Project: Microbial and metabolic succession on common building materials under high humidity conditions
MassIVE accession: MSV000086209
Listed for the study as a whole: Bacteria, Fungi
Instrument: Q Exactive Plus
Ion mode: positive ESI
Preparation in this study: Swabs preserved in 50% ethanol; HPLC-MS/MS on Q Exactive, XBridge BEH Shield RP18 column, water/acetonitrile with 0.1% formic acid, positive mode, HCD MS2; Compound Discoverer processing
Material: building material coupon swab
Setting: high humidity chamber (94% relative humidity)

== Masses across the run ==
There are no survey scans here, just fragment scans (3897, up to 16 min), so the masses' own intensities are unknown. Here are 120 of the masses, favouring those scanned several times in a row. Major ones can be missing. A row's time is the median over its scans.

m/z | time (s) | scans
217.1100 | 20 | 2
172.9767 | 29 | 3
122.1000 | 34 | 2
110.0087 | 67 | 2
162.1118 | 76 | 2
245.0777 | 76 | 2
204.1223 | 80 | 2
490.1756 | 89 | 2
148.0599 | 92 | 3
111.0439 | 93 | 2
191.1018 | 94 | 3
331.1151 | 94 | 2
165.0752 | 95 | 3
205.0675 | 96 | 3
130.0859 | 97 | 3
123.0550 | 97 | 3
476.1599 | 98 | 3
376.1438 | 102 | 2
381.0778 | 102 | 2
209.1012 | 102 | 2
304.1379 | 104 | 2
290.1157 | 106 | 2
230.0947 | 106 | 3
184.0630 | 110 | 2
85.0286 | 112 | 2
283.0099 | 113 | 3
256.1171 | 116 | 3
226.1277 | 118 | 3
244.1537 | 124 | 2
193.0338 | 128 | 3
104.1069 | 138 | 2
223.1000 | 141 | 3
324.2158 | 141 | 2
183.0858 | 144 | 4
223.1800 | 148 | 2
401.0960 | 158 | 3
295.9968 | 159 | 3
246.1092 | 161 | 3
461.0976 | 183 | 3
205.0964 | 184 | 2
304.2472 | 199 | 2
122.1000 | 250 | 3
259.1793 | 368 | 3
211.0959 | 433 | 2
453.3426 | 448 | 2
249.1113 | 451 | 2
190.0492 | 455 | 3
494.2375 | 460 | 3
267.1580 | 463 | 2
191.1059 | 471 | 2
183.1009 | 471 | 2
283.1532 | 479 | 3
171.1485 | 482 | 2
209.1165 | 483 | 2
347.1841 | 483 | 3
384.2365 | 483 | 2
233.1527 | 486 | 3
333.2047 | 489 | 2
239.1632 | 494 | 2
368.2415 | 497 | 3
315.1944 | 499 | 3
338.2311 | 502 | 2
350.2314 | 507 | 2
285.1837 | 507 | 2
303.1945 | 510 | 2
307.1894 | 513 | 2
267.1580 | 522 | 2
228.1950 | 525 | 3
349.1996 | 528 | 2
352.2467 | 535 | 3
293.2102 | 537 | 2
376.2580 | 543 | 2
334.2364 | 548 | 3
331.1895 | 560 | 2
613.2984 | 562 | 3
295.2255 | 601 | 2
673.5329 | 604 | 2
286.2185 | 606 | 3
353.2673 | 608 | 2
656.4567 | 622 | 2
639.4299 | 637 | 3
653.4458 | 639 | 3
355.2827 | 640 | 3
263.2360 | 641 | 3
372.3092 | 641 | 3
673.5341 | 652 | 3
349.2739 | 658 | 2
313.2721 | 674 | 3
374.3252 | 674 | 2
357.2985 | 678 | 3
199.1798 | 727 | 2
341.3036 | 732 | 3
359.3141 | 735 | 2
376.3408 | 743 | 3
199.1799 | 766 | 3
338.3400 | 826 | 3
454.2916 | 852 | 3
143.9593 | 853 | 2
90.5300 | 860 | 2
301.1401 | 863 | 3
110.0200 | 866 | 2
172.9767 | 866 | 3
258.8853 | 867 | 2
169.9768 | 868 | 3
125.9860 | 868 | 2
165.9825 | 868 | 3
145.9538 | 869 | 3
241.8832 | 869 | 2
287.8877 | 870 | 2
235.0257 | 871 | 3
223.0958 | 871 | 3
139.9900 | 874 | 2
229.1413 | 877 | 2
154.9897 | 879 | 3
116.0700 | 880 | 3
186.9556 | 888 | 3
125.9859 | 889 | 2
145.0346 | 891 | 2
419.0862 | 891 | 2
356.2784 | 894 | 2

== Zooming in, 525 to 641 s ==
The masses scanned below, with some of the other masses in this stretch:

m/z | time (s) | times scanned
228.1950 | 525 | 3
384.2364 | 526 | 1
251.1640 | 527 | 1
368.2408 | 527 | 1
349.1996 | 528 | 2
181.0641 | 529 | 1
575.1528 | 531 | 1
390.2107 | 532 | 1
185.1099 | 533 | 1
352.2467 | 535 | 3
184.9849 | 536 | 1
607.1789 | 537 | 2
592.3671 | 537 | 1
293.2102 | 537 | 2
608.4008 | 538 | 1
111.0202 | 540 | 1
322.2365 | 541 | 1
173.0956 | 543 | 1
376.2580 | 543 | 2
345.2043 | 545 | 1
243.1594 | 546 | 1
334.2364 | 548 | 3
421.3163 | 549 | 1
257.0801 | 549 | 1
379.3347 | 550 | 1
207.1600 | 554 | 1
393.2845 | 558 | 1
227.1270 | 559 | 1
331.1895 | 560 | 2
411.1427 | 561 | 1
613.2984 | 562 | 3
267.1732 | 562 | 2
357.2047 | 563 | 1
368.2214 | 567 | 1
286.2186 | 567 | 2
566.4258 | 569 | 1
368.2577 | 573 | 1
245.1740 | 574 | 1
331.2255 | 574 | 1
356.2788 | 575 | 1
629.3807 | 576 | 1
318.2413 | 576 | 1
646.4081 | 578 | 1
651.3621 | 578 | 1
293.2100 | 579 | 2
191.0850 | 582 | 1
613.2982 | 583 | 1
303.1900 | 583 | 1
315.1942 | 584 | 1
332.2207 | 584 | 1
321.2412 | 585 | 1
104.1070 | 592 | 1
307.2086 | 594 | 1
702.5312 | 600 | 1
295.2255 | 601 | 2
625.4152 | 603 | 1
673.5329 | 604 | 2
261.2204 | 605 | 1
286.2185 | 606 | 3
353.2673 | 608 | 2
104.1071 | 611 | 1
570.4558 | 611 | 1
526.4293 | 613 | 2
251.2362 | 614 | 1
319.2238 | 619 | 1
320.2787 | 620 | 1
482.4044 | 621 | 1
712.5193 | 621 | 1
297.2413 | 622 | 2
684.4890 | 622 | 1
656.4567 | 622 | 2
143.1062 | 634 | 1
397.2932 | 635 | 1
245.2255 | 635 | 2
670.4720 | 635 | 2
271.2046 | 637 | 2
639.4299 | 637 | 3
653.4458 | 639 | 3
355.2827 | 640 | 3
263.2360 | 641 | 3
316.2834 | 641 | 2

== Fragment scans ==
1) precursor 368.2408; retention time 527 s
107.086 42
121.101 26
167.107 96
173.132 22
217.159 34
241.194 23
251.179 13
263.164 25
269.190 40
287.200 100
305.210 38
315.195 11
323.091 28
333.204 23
Tentative composition C20H34NO5+. Another ion of the same compound would help confirm this.
Fragment ions:
  107.086 C8H11+
  121.101 C9H13+
  167.107 C10H15O2+
  173.132 C13H17+
  217.159 C15H21O+
  241.194 C18H25+
  251.179 C19H23+
  263.164 C16H23O3+
  269.190 C19H25O+
  287.200 C19H27O2+
  305.210 C19H29O3+ (loss of CH5NO2)
  315.195 C20H27O3+ (loss of 2 H2O + NH3)

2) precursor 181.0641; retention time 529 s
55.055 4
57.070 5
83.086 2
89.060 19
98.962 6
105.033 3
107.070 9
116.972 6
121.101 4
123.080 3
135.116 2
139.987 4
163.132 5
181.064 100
Fragments with one fitting formula: 107.070 C4H11O3+, 89.060 C4H9O2+, 83.086 C6H11+, 57.070 C4H9+, 55.055 C4H7+. Commonly read as 89.060 (polyethylene glycol unit), though other structures fit.

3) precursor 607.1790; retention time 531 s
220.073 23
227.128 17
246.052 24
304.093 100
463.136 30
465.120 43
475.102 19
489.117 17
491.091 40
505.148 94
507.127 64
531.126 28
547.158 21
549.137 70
The ion is C32H31O12+.
Fragment ions:
  220.073 C12H12O4+•
  227.128 C12H19O4+
  246.052 C13H10O5+•
  304.093 C16H16O6+•
  465.120 C25H21O9+
  475.102 C26H19O9+
  489.117 C27H21O9+
  505.148 C28H25O9+
  507.127 C27H23O10+
  531.126 C29H23O10+ (loss of C3H8O2)
  547.158 C30H27O10+ (loss of C2H4O2)
  549.137 C29H25O11+ (loss of C3H6O)

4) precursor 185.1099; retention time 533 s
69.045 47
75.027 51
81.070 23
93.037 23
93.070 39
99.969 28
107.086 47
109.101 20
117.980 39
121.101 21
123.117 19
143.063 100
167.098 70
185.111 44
Losses from the precursor: C3H6 to 143.063. Fragments with one fitting formula: 123.117 C9H15+, 121.101 C9H13+, 109.101 C8H13+, 107.086 C8H11+, 93.070 C7H9+, 81.070 C6H9+, 69.045 C3H5N2+.

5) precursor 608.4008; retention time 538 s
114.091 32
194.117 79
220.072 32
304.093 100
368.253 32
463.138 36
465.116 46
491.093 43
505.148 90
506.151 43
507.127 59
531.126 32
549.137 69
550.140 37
Fragments with one fitting formula: 114.091 C6H12NO+.

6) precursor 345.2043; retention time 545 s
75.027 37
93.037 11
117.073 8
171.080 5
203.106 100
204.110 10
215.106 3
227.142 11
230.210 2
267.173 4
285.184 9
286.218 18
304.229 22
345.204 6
Likely formula C21H28O4 ([M+H]+, ion C21H29O4+). Class: Prenol lipids.
Possible structures for C21H28O4 [M+H]+ (probability):
  44% Methyl 15-hydroxy-7-oxodehydroabietate, COC(=O)C1(C)CCCC2(C)c3ccc(C(C)(C)O)cc3C(=O)CC12
  10% COC(=O)C1(C)CCCC2(C)c3cc(OC)c(C(C)=O)cc3CCC12
  5% COC(=O)C1(C)CCCC2(C)c3cc(O)c(C(C)C)cc3C(=O)CC12
  41% other
Fragment ions:
  171.080 C12H11O+
  203.106 C13H15O2+
  227.142 C16H19O+
  285.184 C19H25O2+ (loss of C2H4O2)
  345.204 C21H29O4+ precursor

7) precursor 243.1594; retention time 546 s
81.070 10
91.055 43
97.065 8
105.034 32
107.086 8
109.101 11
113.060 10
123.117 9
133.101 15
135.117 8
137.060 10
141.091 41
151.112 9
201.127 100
Tentative composition C13H23O4+. This scan alone may not settle the call.
Fragment ions:
  81.070 C6H9+
  91.055 C7H7+
  97.065 C6H9O+
  105.034 C7H5O+
  107.086 C8H11+
  109.101 C8H13+
  113.060 C6H9O2+
  123.117 C9H15+
  133.101 C10H13+
  135.117 C10H15+
  141.091 C8H13O2+
  151.112 C10H15O+ (loss of C3H8O3)

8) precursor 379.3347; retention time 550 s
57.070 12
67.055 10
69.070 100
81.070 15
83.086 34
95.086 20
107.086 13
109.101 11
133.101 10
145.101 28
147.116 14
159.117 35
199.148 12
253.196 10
The ion is C28H43+. Class: Steroids and steroid derivatives.
Possible structures (probability):
  26% Ergosterol, CC(C)C(C)C=CC(C)C1CCC2C3=CC=C4CC(O)CCC4(C)C3CCC21C as [M+H-H2O]+
  8% CC(C)C(C)C=CC(C)C1CCC2C3C(O)C=C4CC(O)CCC4(C)C3CCC12C as [M+H-2H2O]+
  4% CC1=C(C=CC2=CCCC3(C)C2CCC3C(C)C=CC(C)C(C)C)CC(O)CC1 as [M+H-H2O]+
  3% ergosta-7,22-diene-3beta,6beta-diol, CC(C)C(C)C=CC(C)C1CCC2C3=CC(O)C4CC(O)CCC4(C)C3CCC21C as [M+H-2H2O]+
  59% other
Fragment ions:
  57.070 C4H9+
  67.055 C5H7+
  69.070 C5H9+
  81.070 C6H9+
  83.086 C6H11+
  95.086 C7H11+
  107.086 C8H11+
  109.101 C8H13+
  133.101 C10H13+
  145.101 C11H13+
  147.116 C11H15+
  159.117 C12H15+
  199.148 C15H19+
  253.196 C19H25+

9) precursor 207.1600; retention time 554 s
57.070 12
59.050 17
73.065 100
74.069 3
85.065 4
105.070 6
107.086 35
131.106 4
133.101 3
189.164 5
Fragments with one fitting formula: 73.065 C4H9O+, 59.050 C3H7O+, 57.070 C4H9+.

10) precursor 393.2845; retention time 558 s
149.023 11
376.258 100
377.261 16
Tentative composition C21H37N4O3+.
Possible structures for C21H33N3O3 [M+NH4]+ (probability):
  25% CC(C)(C)C(=O)Nc1cc(NC(=O)C(C)(C)C)cc(NC(=O)C(C)(C)C)c1
  75% other
Fragment ions:
  149.023 C8H5O3+
  376.258 C21H34N3O3+ (loss of NH3)

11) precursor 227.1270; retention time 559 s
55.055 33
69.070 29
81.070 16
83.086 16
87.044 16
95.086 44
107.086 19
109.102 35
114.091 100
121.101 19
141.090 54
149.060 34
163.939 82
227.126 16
Tentative composition C12H19O4+. This scan alone may not settle the call.
Possible structures for C12H18O4 [M+H]+ (probability):
  18% CCCCOC(=O)C1=CC(=O)CC(C)(C)O1
  13% fujikurin D, CCC(C)C(O)=C1C(=O)OC(C)C(C)C1=O
  5% CCC(C)C(=O)C1=C(O)C(C)C(C)OC1=O
  64% other
Fragment ions:
  55.055 C4H7+
  69.070 C5H9+
  81.070 C6H9+
  83.086 C6H11+
  87.044 C4H7O2+
  95.086 C7H11+
  107.086 C8H11+
  109.102 C8H13+
  121.101 C9H13+
  141.090 C8H13O2+ (loss of C4H6O2)
  149.060 C9H9O2+
  227.126 C12H19O4+ precursor

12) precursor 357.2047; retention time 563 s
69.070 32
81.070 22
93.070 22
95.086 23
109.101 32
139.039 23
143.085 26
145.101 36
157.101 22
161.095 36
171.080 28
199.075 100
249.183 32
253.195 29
Tentative composition C22H29O4+.
Fragment ions:
  69.070 C5H9+
  81.070 C6H9+
  93.070 C7H9+
  95.086 C7H11+
  109.101 C8H13+
  139.039 C7H7O3+
  143.085 C11H11+
  145.101 C11H13+
  157.101 C12H13+
  161.095 C11H13O+
  171.080 C12H11O+
  199.075 C13H11O2+
  249.183 C16H25O2+
  253.195 C19H25+

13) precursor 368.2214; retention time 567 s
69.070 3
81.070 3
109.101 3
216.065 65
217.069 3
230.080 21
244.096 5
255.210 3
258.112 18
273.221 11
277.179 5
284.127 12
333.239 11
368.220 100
The ion is C23H30NO3+.
Fragment ions:
  69.070 C5H9+
  81.070 C6H9+
  109.101 C8H13+
  216.065 C12H10NO3+
  230.080 C13H12NO3+
  244.096 C14H14NO3+
  255.210 C19H27+
  258.112 C15H16NO3+
  277.179 C17H25O3+ (loss of C6H5N)
  284.127 C17H18NO3+ (loss of C6H12)
  368.220 C23H30NO3+ precursor

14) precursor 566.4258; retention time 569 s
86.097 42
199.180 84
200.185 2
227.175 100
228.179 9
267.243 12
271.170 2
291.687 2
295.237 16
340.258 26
Likely formula C30H55N5O5 ([M+H]+, ion C30H56N5O5+). Class: Carboxylic acids and derivatives.
Possible structures for C30H55N5O5 [M+H]+ (probability):
  19% CC(C)CC1NC(=O)C(CC(C)C)NC(=O)C(CC(C)C)NC(=O)C(CC(C)C)NC(=O)C(CC(C)C)NC1=O
  13% Viscumamide, CCC(C)C1NC(=O)C(CC(C)C)NC(=O)C(C(C)CC)NC(=O)C(CC(C)C)NC(=O)C(CC(C)C)NC1=O
  7% Clavatustide C, CCC(C)C1NC(=O)C(CC(C)C)NC(=O)C(CC(C)C)NC(=O)C(CC(C)C)NC(=O)C(C(C)CC)NC1=O
  7% Cyclo-(L-Ile-Leu-Leu-Leu-Leu), CCC(C)C1NC(=O)C(CC(C)C)NC(=O)C(CC(C)C)NC(=O)C(CC(C)C)NC(=O)C(CC(C)C)NC1=O
  54% other
Fragment ions:
  86.097 C5H12N+
  199.180 C11H23N2O+
  227.175 C12H23N2O2+
  267.243 C16H31N2O+
  295.237 C17H31N2O2+
  340.258 C18H34N3O3+

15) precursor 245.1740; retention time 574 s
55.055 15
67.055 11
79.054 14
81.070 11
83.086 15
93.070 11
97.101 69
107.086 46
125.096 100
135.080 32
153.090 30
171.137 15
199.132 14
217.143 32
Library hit: Diethyl azelate; C13H24O4; [M+H]+; CCOC(=O)CCCCCCCC(=O)OCC.
Fragment ions:
  81.070 C6H9+
  83.086 C6H11+
  93.070 C7H9+
  97.101 C7H13+
  107.086 C8H11+
  125.096 C8H13O+
  199.132 C11H19O3+ (loss of C2H6O)
  217.143 C11H21O4+ (loss of C2H4)

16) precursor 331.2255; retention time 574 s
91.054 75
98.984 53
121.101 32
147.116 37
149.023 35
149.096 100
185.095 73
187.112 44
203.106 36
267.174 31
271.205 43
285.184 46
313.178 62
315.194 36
Likely formula C21H30O3 ([M+H]+, ion C21H31O3+).
Fragment ions:
  91.054 C7H7+
  121.101 C9H13+
  147.116 C11H15+
  149.023 C8H5O3+
  149.096 C10H13O+
  185.095 C13H13O+
  187.112 C13H15O+
  203.106 C13H15O2+
  267.174 C19H23O+
  271.205 C19H27O+ (loss of C2H4O2)
  285.184 C19H25O2+ (loss of C2H6O)
  315.194 C20H27O3+ (loss of CH4)

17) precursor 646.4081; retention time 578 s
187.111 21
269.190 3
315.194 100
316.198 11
Tentatively CC(C)c1ccc2c(c1)C(=O)CC1C(C)(C(=O)O)CCCC21C or a related isomer (C20H26O3, [2M+NH4]+). Another ion of the same compound would help confirm this.
Fragment ions:
  187.111 C13H15O+
  315.194 C20H27O3+

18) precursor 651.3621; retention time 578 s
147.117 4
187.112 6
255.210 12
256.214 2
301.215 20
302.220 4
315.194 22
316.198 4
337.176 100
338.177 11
Appears at about the same time as scan 17, and together they fit one molecule, C20H26O3, as [2M+NH4]+ there and [2M+Na]+ here. That would make the ion C40H52NaO6+.
Fragment ions:
  147.117 C11H15+
  187.112 C13H15O+
  255.210 C19H27+
  337.176 C20H26NaO3+

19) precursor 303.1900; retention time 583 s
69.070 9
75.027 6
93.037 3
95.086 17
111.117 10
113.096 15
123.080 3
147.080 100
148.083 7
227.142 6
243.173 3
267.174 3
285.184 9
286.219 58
Tentative composition C14H27N2O5+. The call may need more than this one scan.
Fragment ions:
  69.070 C5H9+
  95.086 C7H11+
  111.117 C8H15+
  113.096 C7H13O+
  147.080 C10H11O+

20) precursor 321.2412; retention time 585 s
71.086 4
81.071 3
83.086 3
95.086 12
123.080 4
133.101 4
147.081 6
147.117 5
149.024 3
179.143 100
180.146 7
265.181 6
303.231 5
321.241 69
The ion is C20H33O3+.
Fragment ions:
  71.086 C5H11+
  95.086 C7H11+
  123.080 C8H11O+
  133.101 C10H13+
  147.081 C10H11O+
  147.117 C11H15+
  179.143 C12H19O+
  303.231 C20H31O2+ (loss of H2O)
  321.241 C20H33O3+ precursor

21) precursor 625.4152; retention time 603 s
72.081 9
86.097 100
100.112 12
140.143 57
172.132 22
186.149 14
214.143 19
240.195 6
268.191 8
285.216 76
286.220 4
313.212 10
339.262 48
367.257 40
Likely formula C32H56N4O8 ([M+H]+, ion C32H57N4O8+). Class: Peptidomimetics.
Possible structures for C32H56N4O8 [M+H]+ (probability):
  43% Sporidesmolide-III, CC(C)CC1NC(=O)C(C(C)C)NC(=O)C(C(C)C)OC(=O)C(CC(C)C)NC(=O)C(C(C)C)NC(=O)C(C(C)C)OC1=O
  57% other
Fragment ions:
  72.081 C4H10N+
  86.097 C5H12N+
  100.112 C6H14N+
  140.143 C9H18N+
  186.149 C10H20NO2+
  214.143 C11H20NO3+
  240.195 C14H26NO2+
  268.191 C15H26NO3+
  285.216 C15H29N2O3+
  313.212 C16H29N2O4+
  339.262 C19H35N2O3+
  367.257 C20H35N2O4+

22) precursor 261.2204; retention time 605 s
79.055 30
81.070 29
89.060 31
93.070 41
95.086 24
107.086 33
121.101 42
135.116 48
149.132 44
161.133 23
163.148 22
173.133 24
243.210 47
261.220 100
The ion is C18H29O+.
Fragment ions:
  79.055 C6H7+
  81.070 C6H9+
  93.070 C7H9+
  95.086 C7H11+
  107.086 C8H11+
  121.101 C9H13+
  135.116 C10H15+
  149.132 C11H17+
  161.133 C12H17+
  163.148 C12H19+ (loss of C6H10O)
  173.133 C13H17+ (loss of C5H12O)
  243.210 C18H27+ (loss of H2O)
  261.220 C18H29O+ precursor

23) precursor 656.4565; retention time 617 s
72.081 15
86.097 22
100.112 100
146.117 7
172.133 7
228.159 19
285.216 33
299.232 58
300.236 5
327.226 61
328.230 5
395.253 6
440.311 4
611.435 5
Likely formula C33H58N4O8 ([M+NH4]+, ion C33H62N5O8+). Class: Peptidomimetics.
Possible structures for C33H58N4O8 [M+NH4]+ (probability):
  16% CC(C)CC1NC(=O)C(C(C)C)NC(=O)CC(C)COC(=O)C(CC(C)C)N(C)C(=O)C(C(C)C)NC(=O)C(C(C)C)OC1=O
  7% Sporidesmolide-I, CC(C)CC1N=C(O)C(C(C)C)N=C(O)C(C(C)C)OC(=O)C(CC(C)C)N(C)C(=O)C(C(C)C)N=C(O)C(C(C)C)OC1=O
  77% other
Fragment ions:
  72.081 C4H10N+
  86.097 C5H12N+
  100.112 C6H14N+
  146.117 C7H16NO2+
  172.133 C9H18NO2+
  228.159 C12H22NO3+
  285.216 C15H29N2O3+
  299.232 C16H31N2O3+
  395.253 C21H35N2O5+
  440.311 C23H42N3O5+
  611.435 C32H59N4O7+ (loss of CH3NO)

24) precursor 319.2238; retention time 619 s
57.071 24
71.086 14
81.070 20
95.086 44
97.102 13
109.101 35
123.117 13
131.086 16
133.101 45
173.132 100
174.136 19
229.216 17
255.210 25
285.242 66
The ion is C18H32NaO3+. Another ion of the same compound would help confirm this.
Fragment ions:
  57.071 C4H9+
  71.086 C5H11+
  81.070 C6H9+
  95.086 C7H11+
  97.102 C7H13+
  109.101 C8H13+
  123.117 C9H15+
  131.086 C10H11+
  133.101 C10H13+
  173.132 C13H17+
  229.216 C14H29O2+ (loss of C4H3NaO)

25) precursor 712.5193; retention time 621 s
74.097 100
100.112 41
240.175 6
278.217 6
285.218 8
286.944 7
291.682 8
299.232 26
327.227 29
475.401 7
Fragments with one fitting formula: 100.112 C6H14N+, 74.097 C4H12N+.

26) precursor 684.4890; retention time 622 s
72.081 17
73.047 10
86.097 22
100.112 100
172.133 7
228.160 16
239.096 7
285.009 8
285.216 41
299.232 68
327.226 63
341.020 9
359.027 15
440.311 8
The ion is C35H66N5O8+.
Fragment ions:
  72.081 C4H10N+
  86.097 C5H12N+
  100.112 C6H14N+
  172.133 C9H18NO2+
  228.160 C12H22NO3+
  285.216 C15H29N2O3+
  440.311 C23H42N3O5+

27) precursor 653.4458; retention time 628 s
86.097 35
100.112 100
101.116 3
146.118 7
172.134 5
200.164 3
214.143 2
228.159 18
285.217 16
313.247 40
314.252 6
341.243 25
Tentatively Sporidesmolide II, CCC(C)C1N=C(O)C(C(C)C)OC(=O)C(CC(C)C)N(C)C(=O)C(C(C)C)N=C(O)C(C(C)C)OC(=O)C(CC(C)C)N=C1O or a related isomer (C34H60N4O8, [M+H]+). Class: Peptidomimetics.
Fragment ions:
  86.097 C5H12N+
  100.112 C6H14N+
  146.118 C7H16NO2+
  172.134 C9H18NO2+
  228.159 C12H22NO3+
  285.217 C15H29N2O3+
  313.247 C17H33N2O3+
  341.243 C18H33N2O4+

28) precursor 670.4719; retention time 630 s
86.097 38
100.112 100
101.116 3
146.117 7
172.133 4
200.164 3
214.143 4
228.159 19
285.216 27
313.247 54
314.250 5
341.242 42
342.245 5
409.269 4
Appears at about the same time as scan 27, and the two masses fit one molecule, C34H60N4O8, as [M+H]+ there and [M+NH4]+ here. That would make the ion C34H64N5O8+.
Possible structures for C34H60N4O8 [M+NH4]+ (probability):
  26% Sporidesmolide II, CCC(C)C1N=C(O)C(C(C)C)OC(=O)C(CC(C)C)N(C)C(=O)C(C(C)C)N=C(O)C(C(C)C)OC(=O)C(CC(C)C)N=C1O
  74% other
Fragment ions:
  86.097 C5H12N+
  100.112 C6H14N+
  146.117 C7H16NO2+
  214.143 C11H20NO3+
  228.159 C12H22NO3+
  285.216 C15H29N2O3+
  409.269 C22H37N2O5+

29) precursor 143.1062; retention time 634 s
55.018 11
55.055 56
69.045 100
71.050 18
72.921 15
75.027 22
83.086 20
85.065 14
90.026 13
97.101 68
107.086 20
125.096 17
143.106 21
Likely formula C8H14O2 ([M+H]+, ion C8H15O2+).
Possible structures for C8H14O2 [M+H]+ (probability):
  14% CCCC1CCCC(=O)O1
  7% Cyclohexyl acetate, CC(=O)OC1CCCCC1
  3% hex-2-enyl acetate, CCCC=CCOC(C)=O
  76% other
Fragment ions:
  55.018 C3H3O+ (loss of C5H12O)
  55.055 C4H7+ (loss of C4H8O2)
  83.086 C6H11+ (loss of C2H4O2)
  85.065 C5H9O+ (loss of C3H6O)
  97.101 C7H13+ (loss of CH2O2)
  107.086 C8H11+ (loss of 2 H2O)
  125.096 C8H13O+ (loss of H2O)
  143.106 C8H15O2+ precursor

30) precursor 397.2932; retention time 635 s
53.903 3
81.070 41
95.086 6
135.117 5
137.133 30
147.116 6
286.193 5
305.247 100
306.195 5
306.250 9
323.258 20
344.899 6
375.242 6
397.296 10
The ion is C23H41O5+.
Possible structures for C23H40O5 [M+H]+ (probability):
  13% CC(=CC(=O)OCC(O)CO)CCC1C(C)(O)CCC2C(C)(C)CCCC21C
  87% other
Fragment ions:
  81.070 C6H9+
  95.086 C7H11+
  135.117 C10H15+
  137.133 C10H17+
  305.247 C20H33O2+ (loss of C3H8O3)
  323.258 C20H35O3+ (loss of C3H6O2)
  397.296 C23H41O5+ precursor

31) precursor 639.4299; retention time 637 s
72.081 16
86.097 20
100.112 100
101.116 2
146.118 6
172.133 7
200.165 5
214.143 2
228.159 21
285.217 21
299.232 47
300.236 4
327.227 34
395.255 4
Likely formula C33H58N4O8 ([M+H]+, ion C33H59N4O8+). Class: Peptidomimetics.
Fragment ions:
  72.081 C4H10N+
  86.097 C5H12N+
  100.112 C6H14N+
  146.118 C7H16NO2+
  172.133 C9H18NO2+
  200.165 C11H22NO2+
  228.159 C12H22NO3+
  285.217 C15H29N2O3+
  299.232 C16H31N2O3+
  327.227 C17H31N2O4+

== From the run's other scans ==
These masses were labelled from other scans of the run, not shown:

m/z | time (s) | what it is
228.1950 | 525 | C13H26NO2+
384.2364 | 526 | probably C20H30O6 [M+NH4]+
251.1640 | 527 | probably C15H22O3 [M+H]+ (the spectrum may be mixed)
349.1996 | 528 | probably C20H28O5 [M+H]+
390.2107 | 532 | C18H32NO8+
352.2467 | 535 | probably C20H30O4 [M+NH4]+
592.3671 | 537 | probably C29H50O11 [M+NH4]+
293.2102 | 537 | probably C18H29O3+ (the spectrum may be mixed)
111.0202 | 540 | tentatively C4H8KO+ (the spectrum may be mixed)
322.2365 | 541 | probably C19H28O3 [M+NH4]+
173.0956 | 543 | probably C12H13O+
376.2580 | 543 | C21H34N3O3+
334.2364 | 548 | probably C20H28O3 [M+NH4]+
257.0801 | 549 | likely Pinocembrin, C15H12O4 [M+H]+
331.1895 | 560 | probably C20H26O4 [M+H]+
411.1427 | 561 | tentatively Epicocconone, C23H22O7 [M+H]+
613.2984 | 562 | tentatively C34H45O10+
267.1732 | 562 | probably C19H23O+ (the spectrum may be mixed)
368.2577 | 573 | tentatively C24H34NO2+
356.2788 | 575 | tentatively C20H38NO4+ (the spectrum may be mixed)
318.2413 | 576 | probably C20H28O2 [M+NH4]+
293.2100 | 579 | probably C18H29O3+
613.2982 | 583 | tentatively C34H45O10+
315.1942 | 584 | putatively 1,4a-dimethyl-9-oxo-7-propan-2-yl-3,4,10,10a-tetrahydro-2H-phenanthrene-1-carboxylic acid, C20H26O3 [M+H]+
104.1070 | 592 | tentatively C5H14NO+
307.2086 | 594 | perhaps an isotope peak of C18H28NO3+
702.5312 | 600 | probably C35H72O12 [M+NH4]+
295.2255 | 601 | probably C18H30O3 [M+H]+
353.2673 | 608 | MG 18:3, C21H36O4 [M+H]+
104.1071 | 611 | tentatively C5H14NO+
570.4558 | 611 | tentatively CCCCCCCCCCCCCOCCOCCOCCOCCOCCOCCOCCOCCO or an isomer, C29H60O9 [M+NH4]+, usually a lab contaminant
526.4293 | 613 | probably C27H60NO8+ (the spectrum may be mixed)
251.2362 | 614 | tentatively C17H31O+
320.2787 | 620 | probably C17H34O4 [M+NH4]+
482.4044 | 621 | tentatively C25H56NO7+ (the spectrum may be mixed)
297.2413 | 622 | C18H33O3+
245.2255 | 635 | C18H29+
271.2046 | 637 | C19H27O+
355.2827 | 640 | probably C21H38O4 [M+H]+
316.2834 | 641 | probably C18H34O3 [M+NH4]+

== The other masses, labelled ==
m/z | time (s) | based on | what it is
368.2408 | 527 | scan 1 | tentatively C20H34NO5+
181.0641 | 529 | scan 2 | unknown
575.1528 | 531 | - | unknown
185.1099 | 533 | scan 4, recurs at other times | unknown (perhaps background, or a peak's tail)
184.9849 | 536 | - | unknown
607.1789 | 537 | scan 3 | C32H31O12+
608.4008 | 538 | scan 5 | unknown
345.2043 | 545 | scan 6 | probably C21H28O4 [M+H]+
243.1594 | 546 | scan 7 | tentatively C13H23O4+
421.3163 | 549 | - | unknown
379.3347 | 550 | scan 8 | C28H43+
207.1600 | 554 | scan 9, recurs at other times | unknown (perhaps background, or a peak's tail)
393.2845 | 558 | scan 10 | tentatively C21H37N4O3+
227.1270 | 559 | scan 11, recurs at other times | tentatively C12H19O4+ (perhaps background, or a peak's tail)
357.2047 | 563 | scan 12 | tentatively C22H29O4+
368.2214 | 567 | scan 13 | C23H30NO3+
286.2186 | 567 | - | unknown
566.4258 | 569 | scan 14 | probably C30H55N5O5 [M+H]+
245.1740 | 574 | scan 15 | putatively Diethyl azelate, C13H24O4 [M+H]+, usually a lab contaminant
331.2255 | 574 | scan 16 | probably C21H30O3 [M+H]+
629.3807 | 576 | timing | probably [2M+H]+ of the molecule that gives 646.4081 (tentatively CC(C)c1ccc2c(c1)C(=O)CC1C(C)(C(=O)O)CCCC21C or an isomer)
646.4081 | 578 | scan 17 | tentatively CC(C)c1ccc2c(c1)C(=O)CC1C(C)(C(=O)O)CCCC21C or an isomer, C20H26O3 [2M+NH4]+
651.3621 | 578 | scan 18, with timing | probably [2M+Na]+ of the molecule that gives 646.4081 (tentatively CC(C)c1ccc2c(c1)C(=O)CC1C(C)(C(=O)O)CCCC21C or an isomer)
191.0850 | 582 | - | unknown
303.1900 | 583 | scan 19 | tentatively C14H27N2O5+
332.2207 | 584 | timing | probably [M+NH4]+ of the molecule that gives 315.1942 (C20H26O3)
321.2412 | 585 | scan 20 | C20H33O3+
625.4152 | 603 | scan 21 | probably C32H56N4O8 [M+H]+
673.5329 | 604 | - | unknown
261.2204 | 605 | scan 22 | C18H29O+
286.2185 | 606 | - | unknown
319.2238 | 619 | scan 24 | probably C18H32NaO3+
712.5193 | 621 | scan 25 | unknown
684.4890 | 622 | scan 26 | C35H66N5O8+
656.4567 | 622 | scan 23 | probably C33H58N4O8 [M+NH4]+
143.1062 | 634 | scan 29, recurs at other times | probably C8H14O2 [M+H]+ (perhaps background, or a peak's tail)
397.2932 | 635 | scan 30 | C23H41O5+
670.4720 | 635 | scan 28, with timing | probably [M+NH4]+ of the molecule that gives 653.4458 (tentatively Sporidesmolide II or an isomer)
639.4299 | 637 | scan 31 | probably C33H58N4O8 [M+H]+
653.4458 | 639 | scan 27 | tentatively Sporidesmolide II or an isomer, C34H60N4O8 [M+H]+
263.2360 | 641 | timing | probably [M+H-2H2O]+ of the molecule that gives 316.2834 (C18H34O3)

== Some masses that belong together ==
- At 578 s, 3 masses probably come from one molecule, tentatively CC(C)c1ccc2c(c1)C(=O)CC1C(C)(C(=O)O)CCCC21C or an isomer (C20H26O3): 646.4081 [2M+NH4]+, 629.3807 [2M+H]+ and 651.3621 [2M+Na]+.
- At 584 s, 2 masses probably come from one molecule, putatively 1,4a-dimethyl-9-oxo-7-propan-2-yl-3,4,10,10a-tetrahydro-2H-phenanthrene-1-carboxylic acid (C20H26O3): 315.1942 [M+H]+ and 332.2207 [M+NH4]+.
- At 639 s, 2 masses probably come from one molecule, tentatively Sporidesmolide II or an isomer (C34H60N4O8): 653.4458 [M+H]+ and 670.4720 [M+NH4]+.
- At 641 s, 2 masses probably come from one molecule, C18H34O3: 316.2834 [M+NH4]+ and 263.2360 [M+H-2H2O]+.